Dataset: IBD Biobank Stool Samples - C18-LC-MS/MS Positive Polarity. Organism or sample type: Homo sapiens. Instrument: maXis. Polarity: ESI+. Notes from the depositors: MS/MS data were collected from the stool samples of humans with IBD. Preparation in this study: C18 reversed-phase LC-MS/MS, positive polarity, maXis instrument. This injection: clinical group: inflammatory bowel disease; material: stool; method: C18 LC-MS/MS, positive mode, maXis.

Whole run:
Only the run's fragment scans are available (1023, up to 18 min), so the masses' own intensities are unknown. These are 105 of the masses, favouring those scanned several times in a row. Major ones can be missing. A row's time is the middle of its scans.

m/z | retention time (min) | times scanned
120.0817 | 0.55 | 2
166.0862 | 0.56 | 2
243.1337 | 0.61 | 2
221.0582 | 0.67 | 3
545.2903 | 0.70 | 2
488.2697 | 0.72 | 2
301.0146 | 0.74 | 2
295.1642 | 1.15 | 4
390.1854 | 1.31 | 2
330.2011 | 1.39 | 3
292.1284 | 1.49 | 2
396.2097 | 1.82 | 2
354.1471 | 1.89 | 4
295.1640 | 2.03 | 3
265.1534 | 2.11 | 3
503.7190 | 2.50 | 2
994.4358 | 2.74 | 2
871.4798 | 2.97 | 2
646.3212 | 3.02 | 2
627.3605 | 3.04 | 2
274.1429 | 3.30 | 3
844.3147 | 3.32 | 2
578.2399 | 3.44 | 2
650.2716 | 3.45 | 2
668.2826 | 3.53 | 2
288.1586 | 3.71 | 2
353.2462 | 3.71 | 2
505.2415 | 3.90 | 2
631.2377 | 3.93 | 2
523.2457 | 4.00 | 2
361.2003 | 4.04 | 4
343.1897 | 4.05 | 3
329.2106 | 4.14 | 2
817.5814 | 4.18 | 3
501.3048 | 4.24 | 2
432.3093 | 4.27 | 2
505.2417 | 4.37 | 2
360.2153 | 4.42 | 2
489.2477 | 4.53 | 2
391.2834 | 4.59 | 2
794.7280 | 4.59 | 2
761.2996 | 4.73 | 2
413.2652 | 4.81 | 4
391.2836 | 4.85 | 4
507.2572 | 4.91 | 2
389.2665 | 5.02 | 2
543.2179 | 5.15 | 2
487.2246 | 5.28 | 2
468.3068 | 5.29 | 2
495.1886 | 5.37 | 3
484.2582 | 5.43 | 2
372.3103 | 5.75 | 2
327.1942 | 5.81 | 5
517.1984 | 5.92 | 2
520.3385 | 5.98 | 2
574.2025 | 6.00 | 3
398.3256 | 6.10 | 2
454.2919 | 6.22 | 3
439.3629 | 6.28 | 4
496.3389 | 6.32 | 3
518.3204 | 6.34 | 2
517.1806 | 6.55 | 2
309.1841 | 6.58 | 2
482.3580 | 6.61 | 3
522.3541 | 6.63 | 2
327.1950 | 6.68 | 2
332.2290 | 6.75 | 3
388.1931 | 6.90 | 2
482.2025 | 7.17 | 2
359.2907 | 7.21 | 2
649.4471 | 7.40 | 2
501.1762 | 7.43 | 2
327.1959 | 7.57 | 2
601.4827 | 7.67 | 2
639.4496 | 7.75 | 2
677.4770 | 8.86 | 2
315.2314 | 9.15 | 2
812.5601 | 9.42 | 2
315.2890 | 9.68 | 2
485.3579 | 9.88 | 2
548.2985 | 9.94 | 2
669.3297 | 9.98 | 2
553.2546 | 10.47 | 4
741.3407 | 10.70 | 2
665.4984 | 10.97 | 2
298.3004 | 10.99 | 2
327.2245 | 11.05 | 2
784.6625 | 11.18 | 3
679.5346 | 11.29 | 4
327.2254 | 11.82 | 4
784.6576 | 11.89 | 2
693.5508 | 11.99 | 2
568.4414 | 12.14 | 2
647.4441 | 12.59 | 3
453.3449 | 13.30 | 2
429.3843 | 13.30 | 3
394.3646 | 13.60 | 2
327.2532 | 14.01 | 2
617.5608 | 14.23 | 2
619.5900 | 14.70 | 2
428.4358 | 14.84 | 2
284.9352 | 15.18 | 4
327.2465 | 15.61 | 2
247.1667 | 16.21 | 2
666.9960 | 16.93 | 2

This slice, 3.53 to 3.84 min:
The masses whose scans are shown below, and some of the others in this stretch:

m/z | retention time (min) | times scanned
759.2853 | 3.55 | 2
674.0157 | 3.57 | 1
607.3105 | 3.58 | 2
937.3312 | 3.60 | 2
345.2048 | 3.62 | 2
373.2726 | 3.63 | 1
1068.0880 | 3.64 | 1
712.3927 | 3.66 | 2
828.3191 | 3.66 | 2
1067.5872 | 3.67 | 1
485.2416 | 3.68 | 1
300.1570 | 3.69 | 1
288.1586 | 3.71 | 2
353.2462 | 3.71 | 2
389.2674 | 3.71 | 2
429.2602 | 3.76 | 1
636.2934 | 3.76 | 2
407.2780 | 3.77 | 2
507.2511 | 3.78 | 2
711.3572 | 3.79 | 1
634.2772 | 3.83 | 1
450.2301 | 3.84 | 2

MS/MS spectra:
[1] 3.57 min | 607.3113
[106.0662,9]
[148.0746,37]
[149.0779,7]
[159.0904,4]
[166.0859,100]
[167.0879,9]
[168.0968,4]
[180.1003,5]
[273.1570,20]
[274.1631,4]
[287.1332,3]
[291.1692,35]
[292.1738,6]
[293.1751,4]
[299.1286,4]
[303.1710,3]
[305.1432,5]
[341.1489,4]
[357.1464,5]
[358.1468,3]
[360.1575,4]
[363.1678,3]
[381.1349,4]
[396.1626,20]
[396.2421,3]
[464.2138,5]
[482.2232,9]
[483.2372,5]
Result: Tentative composition C33H43N4O7+. Likely class: Tetrapyrroles and derivatives.
Peak formulas, by exact mass:
- 148.0746 C9H10NO+
- 159.0904 C10H11N2+
- 166.0859 C9H12NO2+
- 168.0968 C4H14N3O4+
- 180.1003 C10H14NO2+
- 273.1570 C16H21N2O2+
- 291.1692 C16H23N2O3+
- 305.1432 C11H21N4O6+
- 357.1464 C24H21O3+
- 396.1626 C17H24N4O7+•
- 464.2138 C26H30N3O5+ (loss of C7H13NO2)
- 482.2232 C26H32N3O6+ (loss of C7H11NO)
- 483.2372 C28H35O7+ (loss of C5H8N4)

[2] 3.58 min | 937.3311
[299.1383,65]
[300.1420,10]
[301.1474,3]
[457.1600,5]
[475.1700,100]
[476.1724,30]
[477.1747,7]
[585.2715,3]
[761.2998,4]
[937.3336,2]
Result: Tentatively Bilirubin diglucuronide, C=CC1=C(C)C(=Cc2[nH]c(Cc3[nH]c(C=C4NC(=O)C(C)=C4C=C)c(C)c3CCC(=O)OC3OC(C(=O)O)C(O)C(O)C3O)c(CCC(=O)OC3OC(C(=O)O)C(O)C(O)C3O)c2C)NC1=O or a related isomer (C45H52N4O18, [M+H]+). Likely class: Tetrapyrroles and derivatives.
Possible structures for C45H52N4O18 [M+H]+ (probability):
- Bilirubin diglucuronide, C=CC1=C(C)C(=Cc2[nH]c(Cc3[nH]c(C=C4NC(=O)C(C)=C4C=C)c(C)c3CCC(=O)OC3OC(C(=O)O)C(O)C(O)C3O)c(CCC(=O)OC3OC(C(=O)O)C(O)C(O)C3O)c2C)NC1=O: 30%
- C=CC1=C(C)C(OC(=O)C2OC(O)C(O)C(O)C2O)=NC1=Cc1[nH]c(Cc2[nH]c(C=C3N=C(OC(=O)C4OC(O)C(O)C(O)C4O)C(C=C)=C3C)c(C)c2CCC(=O)O)c(CCC(=O)O)c1C: 4%
- not listed: 66%
Peak formulas, by exact mass:
- 299.1383 C17H19N2O3+
- 937.3336 precursor

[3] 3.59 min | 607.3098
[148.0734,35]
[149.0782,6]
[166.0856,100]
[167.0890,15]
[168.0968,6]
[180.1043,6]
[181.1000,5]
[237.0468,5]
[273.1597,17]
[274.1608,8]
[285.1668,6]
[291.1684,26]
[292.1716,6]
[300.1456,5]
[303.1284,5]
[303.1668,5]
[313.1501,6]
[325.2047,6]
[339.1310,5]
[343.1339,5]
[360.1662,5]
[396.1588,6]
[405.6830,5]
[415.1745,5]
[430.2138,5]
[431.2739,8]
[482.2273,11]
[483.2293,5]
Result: Tentative composition C33H43N4O7+. Likely class: Tetrapyrroles and derivatives.
Peak formulas, by exact mass:
- 166.0856 C9H12NO2+
- 168.0968 C4H14N3O4+
- 181.1000 C14H13+
- 237.0468 C5H9N4O7+
- 273.1597 C16H21N2O2+
- 291.1684 C16H23N2O3+
- 303.1284 C11H19N4O6+
- 313.1501 C13H21N4O5+
- 325.2047 C12H29N4O6+
- 339.1310 C19H19N2O4+
- 430.2138 C31H28NO+

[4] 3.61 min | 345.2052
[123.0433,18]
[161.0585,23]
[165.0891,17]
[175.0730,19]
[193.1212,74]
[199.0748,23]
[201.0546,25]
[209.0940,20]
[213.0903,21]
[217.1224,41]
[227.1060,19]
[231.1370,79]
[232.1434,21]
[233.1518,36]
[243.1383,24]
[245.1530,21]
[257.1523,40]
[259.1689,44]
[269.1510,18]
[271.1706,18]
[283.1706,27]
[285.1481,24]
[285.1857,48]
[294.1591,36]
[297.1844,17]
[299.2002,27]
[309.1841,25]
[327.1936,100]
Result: Composition C21H29O4+; not identified further.
Peak formulas, by exact mass:
- 123.0433 C7H7O2+
- 161.0585 C10H9O2+ (loss of C11H20O2)
- 165.0891 C10H13O2+ (loss of C11H16O2)
- 193.1212 C12H17O2+ (loss of C9H12O2)
- 199.0748 C13H11O2+ (loss of C8H18O2)
- 201.0546 C12H9O3+ (loss of C9H20O)
- 213.0903 C14H13O2+ (loss of C7H16O2)
- 217.1224 C14H17O2+ (loss of C7H12O2)
- 227.1060 C15H15O2+ (loss of C6H14O2)
- 231.1370 C15H19O2+ (loss of C6H10O2)
- 232.1434 C15H20O2+•
- 233.1518 C15H21O2+ (loss of C6H8O2)
- 243.1383 C16H19O2+ (loss of C5H10O2)
- 245.1530 C16H21O2+ (loss of C5H8O2)
- 257.1523 C17H21O2+ (loss of C4H8O2)
- 259.1689 C17H23O2+ (loss of C4H6O2)
- 269.1510 C18H21O2+ (loss of C3H8O2)
- 285.1481 C18H21O3+ (loss of C3H8O)
- 294.1591 C20H22O2+•
- 297.1844 C20H25O2+ (loss of CH4O2)
- 299.2002 C20H27O2+ (loss of CH2O2)
- 309.1841 C21H25O2+ (loss of 2 H2O)
- 327.1936 C21H27O3+ (loss of H2O)

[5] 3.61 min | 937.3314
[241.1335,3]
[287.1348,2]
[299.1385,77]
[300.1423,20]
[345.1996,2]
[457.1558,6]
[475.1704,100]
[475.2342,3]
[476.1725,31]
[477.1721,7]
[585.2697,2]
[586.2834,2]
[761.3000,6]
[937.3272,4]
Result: Tentatively Bilirubin diglucuronide, C=CC1=C(C)C(=Cc2[nH]c(Cc3[nH]c(C=C4NC(=O)C(C)=C4C=C)c(C)c3CCC(=O)OC3OC(C(=O)O)C(O)C(O)C3O)c(CCC(=O)OC3OC(C(=O)O)C(O)C(O)C3O)c2C)NC1=O or a related isomer (C45H52N4O18, [M+H]+). Likely class: Tetrapyrroles and derivatives.
Possible structures for C45H52N4O18 [M+H]+ (probability):
- Bilirubin diglucuronide, C=CC1=C(C)C(=Cc2[nH]c(Cc3[nH]c(C=C4NC(=O)C(C)=C4C=C)c(C)c3CCC(=O)OC3OC(C(=O)O)C(O)C(O)C3O)c(CCC(=O)OC3OC(C(=O)O)C(O)C(O)C3O)c2C)NC1=O: 30%
- C=CC1=C(C)C(OC(=O)C2OC(O)C(O)C(O)C2O)=NC1=Cc1[nH]c(Cc2[nH]c(C=C3N=C(OC(=O)C4OC(O)C(O)C(O)C4O)C(C=C)=C3C)c(C)c2CCC(=O)O)c(CCC(=O)O)c1C: 4%
- not listed: 66%
Peak formulas, by exact mass:
- 299.1385 C17H19N2O3+
- 761.3000 C39H45N4O12+ (loss of C6H8O6)
- 937.3272 precursor

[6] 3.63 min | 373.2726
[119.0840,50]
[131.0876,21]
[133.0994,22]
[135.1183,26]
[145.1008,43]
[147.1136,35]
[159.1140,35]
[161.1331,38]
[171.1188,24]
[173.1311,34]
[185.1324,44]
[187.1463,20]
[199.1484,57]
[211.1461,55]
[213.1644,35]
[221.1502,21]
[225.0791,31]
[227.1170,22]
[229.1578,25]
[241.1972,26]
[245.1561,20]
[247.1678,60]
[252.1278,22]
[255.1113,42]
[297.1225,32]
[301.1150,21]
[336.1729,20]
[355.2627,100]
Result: Composition C24H37O3+; not identified further.

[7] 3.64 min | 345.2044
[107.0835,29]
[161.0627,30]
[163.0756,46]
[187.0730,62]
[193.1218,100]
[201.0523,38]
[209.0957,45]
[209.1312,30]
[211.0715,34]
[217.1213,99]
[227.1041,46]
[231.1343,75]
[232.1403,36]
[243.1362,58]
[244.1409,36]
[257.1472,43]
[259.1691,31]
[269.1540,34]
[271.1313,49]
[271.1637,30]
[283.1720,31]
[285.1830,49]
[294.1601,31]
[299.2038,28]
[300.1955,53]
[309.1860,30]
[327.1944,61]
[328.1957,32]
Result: C21H29O4+; most likely C21H28O4 as [M+H]+. No structure assigned.
Possible structures for C21H28O4 [M+H]+ (probability):
- 11-Nor-9-carboxy-.DELTA.9-THC, CCCCCc1cc(O)c2c(c1)OC(C)(C)C1CCC(C(=O)O)=CC21: 36%
- C=C(C)C1CCC(C(=O)O)=CC1c1c(O)cc(CCCCC)cc1O: 7%
- Triptobenzene H, COc1c(C(C)C)cc(O)c2c1CCC1C(C)=C(C(=O)O)CCC21C: 5%
- not listed: 52%
Peak formulas, by exact mass:
- 163.0756 C10H11O2+ (loss of C11H18O2)
- 187.0730 C12H11O2+ (loss of C9H18O2)
- 193.1218 C12H17O2+ (loss of C9H12O2)
- 201.0523 C12H9O3+ (loss of C9H20O)
- 209.1312 C16H17+ (loss of C5H12O4)
- 217.1213 C14H17O2+ (loss of C7H12O2)
- 227.1041 C15H15O2+ (loss of C6H14O2)
- 243.1362 C16H19O2+ (loss of C5H10O2)
- 259.1691 C17H23O2+ (loss of C4H6O2)
- 269.1540 C18H21O2+ (loss of C3H8O2)
- 271.1313 C17H19O3+ (loss of C4H10O)
- 285.1830 C19H25O2+ (loss of C2H4O2)
- 294.1601 C20H22O2+•
- 327.1944 C21H27O3+ (loss of H2O)

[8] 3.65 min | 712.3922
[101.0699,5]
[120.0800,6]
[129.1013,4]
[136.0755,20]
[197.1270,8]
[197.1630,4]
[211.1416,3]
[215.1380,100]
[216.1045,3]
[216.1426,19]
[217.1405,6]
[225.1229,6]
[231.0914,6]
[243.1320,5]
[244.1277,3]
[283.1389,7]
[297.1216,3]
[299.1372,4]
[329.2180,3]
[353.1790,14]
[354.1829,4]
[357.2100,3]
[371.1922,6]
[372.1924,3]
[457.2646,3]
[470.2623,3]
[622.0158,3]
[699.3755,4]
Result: Fragments with one fitting formula: 136.0755 C8H10NO+, 120.0800 C8H10N+. Often a marker: 136.0755 (tyrosine immonium); isomers are possible. Formula: undetermined. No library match.

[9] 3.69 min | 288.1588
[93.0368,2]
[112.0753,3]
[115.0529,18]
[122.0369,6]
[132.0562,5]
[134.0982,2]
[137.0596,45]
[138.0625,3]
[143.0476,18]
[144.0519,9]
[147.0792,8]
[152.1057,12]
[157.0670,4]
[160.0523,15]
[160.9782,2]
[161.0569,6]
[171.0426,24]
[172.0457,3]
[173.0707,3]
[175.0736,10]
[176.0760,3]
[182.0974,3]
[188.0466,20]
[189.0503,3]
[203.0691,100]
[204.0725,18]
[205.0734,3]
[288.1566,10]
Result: Tentatively Feruperin, COc1cc(C=CC=CC(=O)N2CCCCC2)ccc1O (C17H21NO3, [M+H]+). Likely class: Phenols.
Possible structures for C17H21NO3 [M+H]+ (probability):
- Feruperin, COc1cc(C=CC=CC(=O)N2CCCCC2)ccc1O: 66%
- COc1ccc(C=CC=CC(=O)N2CCCCC2)cc1O (in silico): 3%
- not listed: 31%
Peak formulas, by exact mass:
- 115.0529 C9H7+ (loss of C8H15NO3)
- 137.0596 C8H9O2+ (loss of C9H13NO)
- 143.0476 C10H7O+ (loss of C7H15NO2)
- 147.0792 C10H11O+ (loss of C7H11NO2)
- 152.1057 C9H14NO+ (loss of C8H8O2)
- 171.0426 C11H7O2+ (loss of C6H15NO)
- 175.0736 C11H11O2+ (loss of C6H11NO)
- 188.0466 C11H8O3+•
- 203.0691 C12H11O3+ (loss of C5H11N)
- 288.1566 precursor

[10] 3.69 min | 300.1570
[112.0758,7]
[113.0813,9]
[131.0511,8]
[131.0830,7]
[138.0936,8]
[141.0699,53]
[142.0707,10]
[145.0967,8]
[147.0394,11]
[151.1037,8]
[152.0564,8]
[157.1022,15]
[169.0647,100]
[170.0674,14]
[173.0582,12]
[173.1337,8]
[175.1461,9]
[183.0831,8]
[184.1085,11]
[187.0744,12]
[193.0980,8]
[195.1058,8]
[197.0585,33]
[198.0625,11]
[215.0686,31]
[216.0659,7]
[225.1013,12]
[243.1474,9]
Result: Composition C18H22NO3+; not identified further.
Peak formulas, by exact mass:
- 112.0758 C6H10NO+ (loss of C12H12O2)
- 141.0699 C11H9+ (loss of C7H13NO3)
- 169.0647 C12H9O+ (loss of C6H13NO2)
- 173.0582 C11H9O2+ (loss of C7H13NO)
- 175.1461 C13H19+ (loss of C5H3NO3)
- 187.0744 C12H11O2+ (loss of C6H11NO)
- 197.0585 C13H9O2+ (loss of C5H13NO)
- 215.0686 C13H11O3+ (loss of C5H11N)
- 216.0659 C12H10NO3+ (loss of C6H12)

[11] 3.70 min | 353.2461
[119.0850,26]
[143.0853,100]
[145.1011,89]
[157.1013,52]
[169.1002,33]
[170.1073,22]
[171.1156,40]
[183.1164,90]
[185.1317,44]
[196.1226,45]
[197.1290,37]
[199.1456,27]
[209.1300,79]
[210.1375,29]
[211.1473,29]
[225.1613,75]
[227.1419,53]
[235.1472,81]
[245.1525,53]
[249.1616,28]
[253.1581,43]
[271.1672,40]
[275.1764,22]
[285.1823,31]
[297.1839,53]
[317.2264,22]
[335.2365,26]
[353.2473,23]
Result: Composition C24H33O2+; not identified further. Likely class: Steroids and steroid derivatives. Possibly formed in the source.
Peak formulas, by exact mass:
- 119.0850 C9H11+
- 143.0853 C11H11+
- 145.1011 C11H13+
- 157.1013 C12H13+ (loss of C12H20O2)
- 169.1002 C13H13+ (loss of C11H20O2)
- 170.1073 C13H14+•
- 171.1156 C13H15+ (loss of C11H18O2)
- 183.1164 C14H15+ (loss of C10H18O2)
- 185.1317 C14H17+ (loss of C10H16O2)
- 196.1226 C15H16+•
- 199.1456 C15H19+ (loss of C9H14O2)
- 209.1300 C16H17+ (loss of C8H16O2)
- 211.1473 C16H19+ (loss of C8H14O2)
- 225.1613 C17H21+ (loss of C7H12O2)
- 227.1419 C16H19O+ (loss of C8H14O)
- 235.1472 C18H19+ (loss of C6H14O2)
- 245.1525 C16H21O2+ (loss of C8H12)
- 249.1616 C19H21+ (loss of C5H12O2)
- 253.1581 C18H21O+ (loss of C6H12O)
- 271.1672 C18H23O2+ (loss of C6H10)
- 275.1764 C21H23+
- 285.1823 C19H25O2+ (loss of C5H8)
- 297.1839 C20H25O2+ (loss of C4H8)
- 317.2264 C24H29+ (loss of 2 H2O)
- 335.2365 C24H31O+ (loss of H2O)
- 353.2473 precursor

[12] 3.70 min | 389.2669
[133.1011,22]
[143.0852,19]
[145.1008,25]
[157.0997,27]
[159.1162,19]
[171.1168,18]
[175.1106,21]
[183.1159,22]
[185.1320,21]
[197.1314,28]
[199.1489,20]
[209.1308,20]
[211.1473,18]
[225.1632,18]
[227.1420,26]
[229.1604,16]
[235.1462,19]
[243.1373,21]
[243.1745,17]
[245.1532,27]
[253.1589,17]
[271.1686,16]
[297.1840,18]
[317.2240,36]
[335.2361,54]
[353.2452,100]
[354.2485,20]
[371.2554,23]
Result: Composition C24H37O4+; not identified further.
Peak formulas, by exact mass:
- 133.1011 C10H13+
- 143.0852 C11H11+
- 145.1008 C11H13+
- 157.0997 C12H13+
- 159.1162 C12H15+
- 171.1168 C13H15+
- 175.1106 C12H15O+
- 183.1159 C14H15+
- 185.1320 C14H17+
- 197.1314 C15H17+ (loss of C9H20O4)
- 209.1308 C16H17+
- 211.1473 C16H19+ (loss of C8H18O4)
- 225.1632 C17H21+ (loss of C7H16O4)
- 227.1420 C16H19O+ (loss of C8H18O3)
- 243.1373 C16H19O2+ (loss of C8H18O2)
- 243.1745 C17H23O+ (loss of C7H14O3)
- 245.1532 C16H21O2+ (loss of C8H16O2)
- 271.1686 C18H23O2+ (loss of C6H14O2)
- 317.2240 C24H29+
- 335.2361 C24H31O+ (loss of 3 H2O)
- 353.2452 C24H33O2+ (loss of 2 H2O)
- 371.2554 C24H35O3+ (loss of H2O)

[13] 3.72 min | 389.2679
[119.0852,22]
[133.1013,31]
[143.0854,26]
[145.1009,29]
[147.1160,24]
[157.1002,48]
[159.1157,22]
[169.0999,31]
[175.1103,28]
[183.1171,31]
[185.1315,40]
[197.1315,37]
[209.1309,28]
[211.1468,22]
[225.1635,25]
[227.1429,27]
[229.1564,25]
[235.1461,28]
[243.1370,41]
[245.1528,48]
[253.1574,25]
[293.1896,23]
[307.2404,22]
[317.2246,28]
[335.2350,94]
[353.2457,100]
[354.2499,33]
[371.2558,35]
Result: Composition C24H37O4+; not identified further.
Peak formulas, by exact mass:
- 119.0852 C9H11+
- 133.1013 C10H13+
- 143.0854 C11H11+
- 145.1009 C11H13+
- 147.1160 C11H15+
- 157.1002 C12H13+
- 159.1157 C12H15+
- 169.0999 C13H13+
- 175.1103 C12H15O+
- 183.1171 C14H15+
- 185.1315 C14H17+
- 197.1315 C15H17+ (loss of C9H20O4)
- 209.1309 C16H17+
- 211.1468 C16H19+ (loss of C8H18O4)
- 225.1635 C17H21+ (loss of C7H16O4)
- 227.1429 C16H19O+ (loss of C8H18O3)
- 229.1564 C16H21O+ (loss of C8H16O3)
- 243.1370 C16H19O2+ (loss of C8H18O2)
- 245.1528 C16H21O2+ (loss of C8H16O2)
- 293.1896 C21H25O+
- 307.2404 C23H31+
- 317.2246 C24H29+
- 335.2350 C24H31O+ (loss of 3 H2O)
- 353.2457 C24H33O2+ (loss of 2 H2O)
- 371.2558 C24H35O3+ (loss of H2O)

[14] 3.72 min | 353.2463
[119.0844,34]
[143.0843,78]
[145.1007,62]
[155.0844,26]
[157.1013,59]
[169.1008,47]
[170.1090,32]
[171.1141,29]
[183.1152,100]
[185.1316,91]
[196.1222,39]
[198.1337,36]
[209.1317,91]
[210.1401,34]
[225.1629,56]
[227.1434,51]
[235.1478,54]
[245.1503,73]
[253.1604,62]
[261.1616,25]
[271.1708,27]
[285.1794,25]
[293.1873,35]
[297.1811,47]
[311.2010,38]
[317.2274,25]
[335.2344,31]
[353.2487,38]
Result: Composition C24H33O2+; not identified further. Likely class: Steroids and steroid derivatives. Possibly formed in the source.
Peak formulas, by exact mass:
- 119.0844 C9H11+
- 143.0843 C11H11+
- 145.1007 C11H13+
- 155.0844 C12H11+ (loss of C12H22O2)
- 157.1013 C12H13+ (loss of C12H20O2)
- 169.1008 C13H13+ (loss of C11H20O2)
- 170.1090 C13H14+•
- 183.1152 C14H15+ (loss of C10H18O2)
- 185.1316 C14H17+ (loss of C10H16O2)
- 196.1222 C15H16+•
- 209.1317 C16H17+ (loss of C8H16O2)
- 210.1401 C16H18+•
- 225.1629 C17H21+ (loss of C7H12O2)
- 227.1434 C16H19O+ (loss of C8H14O)
- 235.1478 C18H19+ (loss of C6H14O2)
- 293.1873 C21H25O+ (loss of C3H8O)
- 297.1811 C20H25O2+ (loss of C4H8)
- 311.2010 C21H27O2+ (loss of C3H6)
- 335.2344 C24H31O+ (loss of H2O)
- 353.2487 precursor

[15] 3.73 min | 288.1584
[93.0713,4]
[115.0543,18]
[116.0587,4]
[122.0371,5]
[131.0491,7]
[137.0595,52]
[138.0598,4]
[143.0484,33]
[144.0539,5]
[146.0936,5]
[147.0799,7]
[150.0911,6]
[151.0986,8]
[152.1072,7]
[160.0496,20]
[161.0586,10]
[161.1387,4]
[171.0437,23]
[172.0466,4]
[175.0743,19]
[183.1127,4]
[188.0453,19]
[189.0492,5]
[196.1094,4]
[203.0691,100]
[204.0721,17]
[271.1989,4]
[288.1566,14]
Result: Composition C17H22NO3+; not identified further. Likely class: Phenols.
Peak formulas, by exact mass:
- 115.0543 C9H7+ (loss of C8H15NO3)
- 131.0491 C9H7O+ (loss of C8H15NO2)
- 137.0595 C8H9O2+ (loss of C9H13NO)
- 143.0484 C10H7O+ (loss of C7H15NO2)
- 147.0799 C10H11O+ (loss of C7H11NO2)
- 150.0911 C9H12NO+ (loss of C8H10O2)
- 152.1072 C9H14NO+ (loss of C8H8O2)
- 161.0586 C10H9O2+ (loss of C7H13NO)
- 171.0437 C11H7O2+ (loss of C6H15NO)
- 175.0743 C11H11O2+ (loss of C6H11NO)
- 188.0453 C11H8O3+•
- 203.0691 C12H11O3+ (loss of C5H11N)
- 288.1566 precursor

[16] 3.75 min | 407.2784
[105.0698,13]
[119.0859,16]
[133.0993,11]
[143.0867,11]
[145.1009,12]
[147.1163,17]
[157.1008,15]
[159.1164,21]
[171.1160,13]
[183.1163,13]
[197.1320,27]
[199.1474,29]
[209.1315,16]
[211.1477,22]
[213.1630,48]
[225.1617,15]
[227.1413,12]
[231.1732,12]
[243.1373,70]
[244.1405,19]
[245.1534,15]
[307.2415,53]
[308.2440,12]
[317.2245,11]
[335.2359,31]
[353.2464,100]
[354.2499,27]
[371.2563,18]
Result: 3-alpha-7-beta-12-keto, C24H38O5, [M+H]+, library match (level 2). SMILES CC(CCC(=O)O)C1CCC2C3C(O)CC4CC(O)CCC4(C)C3CC(=O)C12C Isomers are not excluded. Belongs to Lipids and lipid-like molecules / Steroids and steroid derivatives.
Peak formulas, by exact mass:
- 105.0698 C8H9+
- 119.0859 C9H11+
- 133.0993 C10H13+
- 145.1009 C11H13+
- 147.1163 C11H15+
- 157.1008 C12H13+
- 159.1164 C12H15+
- 171.1160 C13H15+
- 183.1163 C14H15+
- 197.1320 C15H17+
- 199.1474 C15H19+
- 209.1315 C16H17+
- 211.1477 C16H19+
- 213.1630 C16H21+ (loss of C8H18O5)
- 231.1732 C16H23O+ (loss of C8H16O4)
- 245.1534 C16H21O2+ (loss of C8H18O3)
- 307.2415 C23H31+
- 317.2245 C24H29+
- 335.2359 C24H31O+
- 353.2464 C24H33O2+ (loss of 3 H2O)
- 371.2563 C24H35O3+ (loss of 2 H2O)

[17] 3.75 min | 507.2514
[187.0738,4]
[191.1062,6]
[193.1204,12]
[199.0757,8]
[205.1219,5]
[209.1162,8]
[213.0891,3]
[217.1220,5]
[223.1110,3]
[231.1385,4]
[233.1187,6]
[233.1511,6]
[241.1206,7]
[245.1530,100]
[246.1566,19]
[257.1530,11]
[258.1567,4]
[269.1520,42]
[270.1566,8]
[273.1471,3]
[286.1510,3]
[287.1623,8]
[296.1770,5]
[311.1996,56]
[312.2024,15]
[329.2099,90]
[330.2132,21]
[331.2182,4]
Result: Formula candidates: C26H39N2O6S+, score 0.11. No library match.

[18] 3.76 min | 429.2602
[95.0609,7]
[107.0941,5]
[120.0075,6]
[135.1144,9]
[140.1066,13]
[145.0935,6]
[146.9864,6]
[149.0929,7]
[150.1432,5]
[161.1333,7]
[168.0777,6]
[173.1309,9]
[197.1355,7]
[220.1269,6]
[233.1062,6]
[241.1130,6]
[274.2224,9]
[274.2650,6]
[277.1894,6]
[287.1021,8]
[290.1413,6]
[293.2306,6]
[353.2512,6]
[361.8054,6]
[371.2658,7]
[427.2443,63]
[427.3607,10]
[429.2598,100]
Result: Appears at about the same time as scan 16, and together they fit one molecule, C24H38O5, as [M+H]+ there and [M+Na]+ here. The ion is then C24H38NaO5+.

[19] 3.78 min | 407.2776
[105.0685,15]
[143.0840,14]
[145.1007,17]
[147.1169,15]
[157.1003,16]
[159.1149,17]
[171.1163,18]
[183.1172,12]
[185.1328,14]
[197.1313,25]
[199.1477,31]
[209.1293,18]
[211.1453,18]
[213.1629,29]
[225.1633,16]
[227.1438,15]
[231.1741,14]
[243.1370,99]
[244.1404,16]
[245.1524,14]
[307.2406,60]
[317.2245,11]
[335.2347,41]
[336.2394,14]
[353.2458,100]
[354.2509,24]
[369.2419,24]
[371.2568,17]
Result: Formula C24H38O5, ion [M+H]+. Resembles 3-alpha-7-beta-12-keto (CC(CCC(=O)O)C1CCC2C3C(O)CC4CC(O)CCC4(C)C3CC(=O)C12C) but not peak for peak; possibly an isomer. Belongs to Lipids and lipid-like molecules / Steroids and steroid derivatives.
Peak formulas, by exact mass:
- 105.0685 C8H9+
- 143.0840 C11H11+
- 145.1007 C11H13+
- 147.1169 C11H15+
- 157.1003 C12H13+
- 159.1149 C12H15+
- 171.1163 C13H15+
- 183.1172 C14H15+
- 185.1328 C14H17+
- 197.1313 C15H17+
- 199.1477 C15H19+
- 213.1629 C16H21+ (loss of C8H18O5)
- 231.1741 C16H23O+ (loss of C8H16O4)
- 245.1524 C16H21O2+ (loss of C8H18O3)
- 307.2406 C23H31+
- 317.2245 C24H29+
- 335.2347 C24H31O+
- 353.2458 C24H33O2+ (loss of 3 H2O)
- 371.2568 C24H35O3+ (loss of 2 H2O)

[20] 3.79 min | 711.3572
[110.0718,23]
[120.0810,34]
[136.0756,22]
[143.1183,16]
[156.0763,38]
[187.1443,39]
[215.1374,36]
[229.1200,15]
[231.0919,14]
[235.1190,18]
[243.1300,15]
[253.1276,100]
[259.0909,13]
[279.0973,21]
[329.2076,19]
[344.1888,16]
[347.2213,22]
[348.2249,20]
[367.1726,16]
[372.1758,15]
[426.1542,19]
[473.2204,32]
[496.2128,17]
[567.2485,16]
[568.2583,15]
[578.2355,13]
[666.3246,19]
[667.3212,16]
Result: Fragments with one fitting formula: 143.1183 C7H15N2O+, 136.0756 C8H10NO+, 120.0810 C8H10N+. Often a marker: 136.0756 (tyrosine immonium), 120.0810 (phenylalanine immonium); isomers are possible. Formula: undetermined. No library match.

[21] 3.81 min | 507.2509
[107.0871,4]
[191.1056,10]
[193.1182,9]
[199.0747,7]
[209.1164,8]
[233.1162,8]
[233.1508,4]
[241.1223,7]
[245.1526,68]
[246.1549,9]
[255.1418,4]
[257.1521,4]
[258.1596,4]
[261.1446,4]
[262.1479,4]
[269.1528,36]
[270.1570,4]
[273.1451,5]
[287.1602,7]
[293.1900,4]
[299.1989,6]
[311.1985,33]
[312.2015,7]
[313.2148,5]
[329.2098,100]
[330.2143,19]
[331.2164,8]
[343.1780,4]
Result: Formula candidates: C26H39N2O6S+, score 0.13. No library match.

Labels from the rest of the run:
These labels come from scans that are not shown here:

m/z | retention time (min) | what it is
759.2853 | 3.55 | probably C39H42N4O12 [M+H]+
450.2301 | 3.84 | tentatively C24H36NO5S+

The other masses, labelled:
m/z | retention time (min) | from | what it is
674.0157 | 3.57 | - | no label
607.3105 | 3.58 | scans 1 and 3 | tentatively C33H43N4O7+
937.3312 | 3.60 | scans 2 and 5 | tentatively Bilirubin diglucuronide or an isomer, C45H52N4O18 [M+H]+
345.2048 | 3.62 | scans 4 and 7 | probably C21H28O4 [M+H]+
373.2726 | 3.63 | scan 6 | probably C24H37O3+
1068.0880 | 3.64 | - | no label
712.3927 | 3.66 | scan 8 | no label
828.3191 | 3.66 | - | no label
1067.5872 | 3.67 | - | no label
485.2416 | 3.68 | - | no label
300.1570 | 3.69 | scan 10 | C18H22NO3+
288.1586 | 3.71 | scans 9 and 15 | tentatively Feruperin, C17H21NO3 [M+H]+
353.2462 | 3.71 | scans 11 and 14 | C24H33O2+
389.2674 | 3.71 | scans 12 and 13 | C24H37O4+
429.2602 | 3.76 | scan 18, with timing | probably [M+Na]+ of the molecule that gives 407.2780 (putatively 3-alpha-7-beta-12-keto)
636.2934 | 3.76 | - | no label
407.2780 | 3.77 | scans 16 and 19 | putatively 3-alpha-7-beta-12-keto, C24H38O5 [M+H]+
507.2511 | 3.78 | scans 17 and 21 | no label
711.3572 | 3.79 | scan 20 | no label
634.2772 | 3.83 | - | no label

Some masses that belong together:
- At 3.77 min, 2 masses probably come from one molecule, putatively 3-alpha-7-beta-12-keto (C24H38O5): 407.2780 [M+H]+ and 429.2602 [M+Na]+.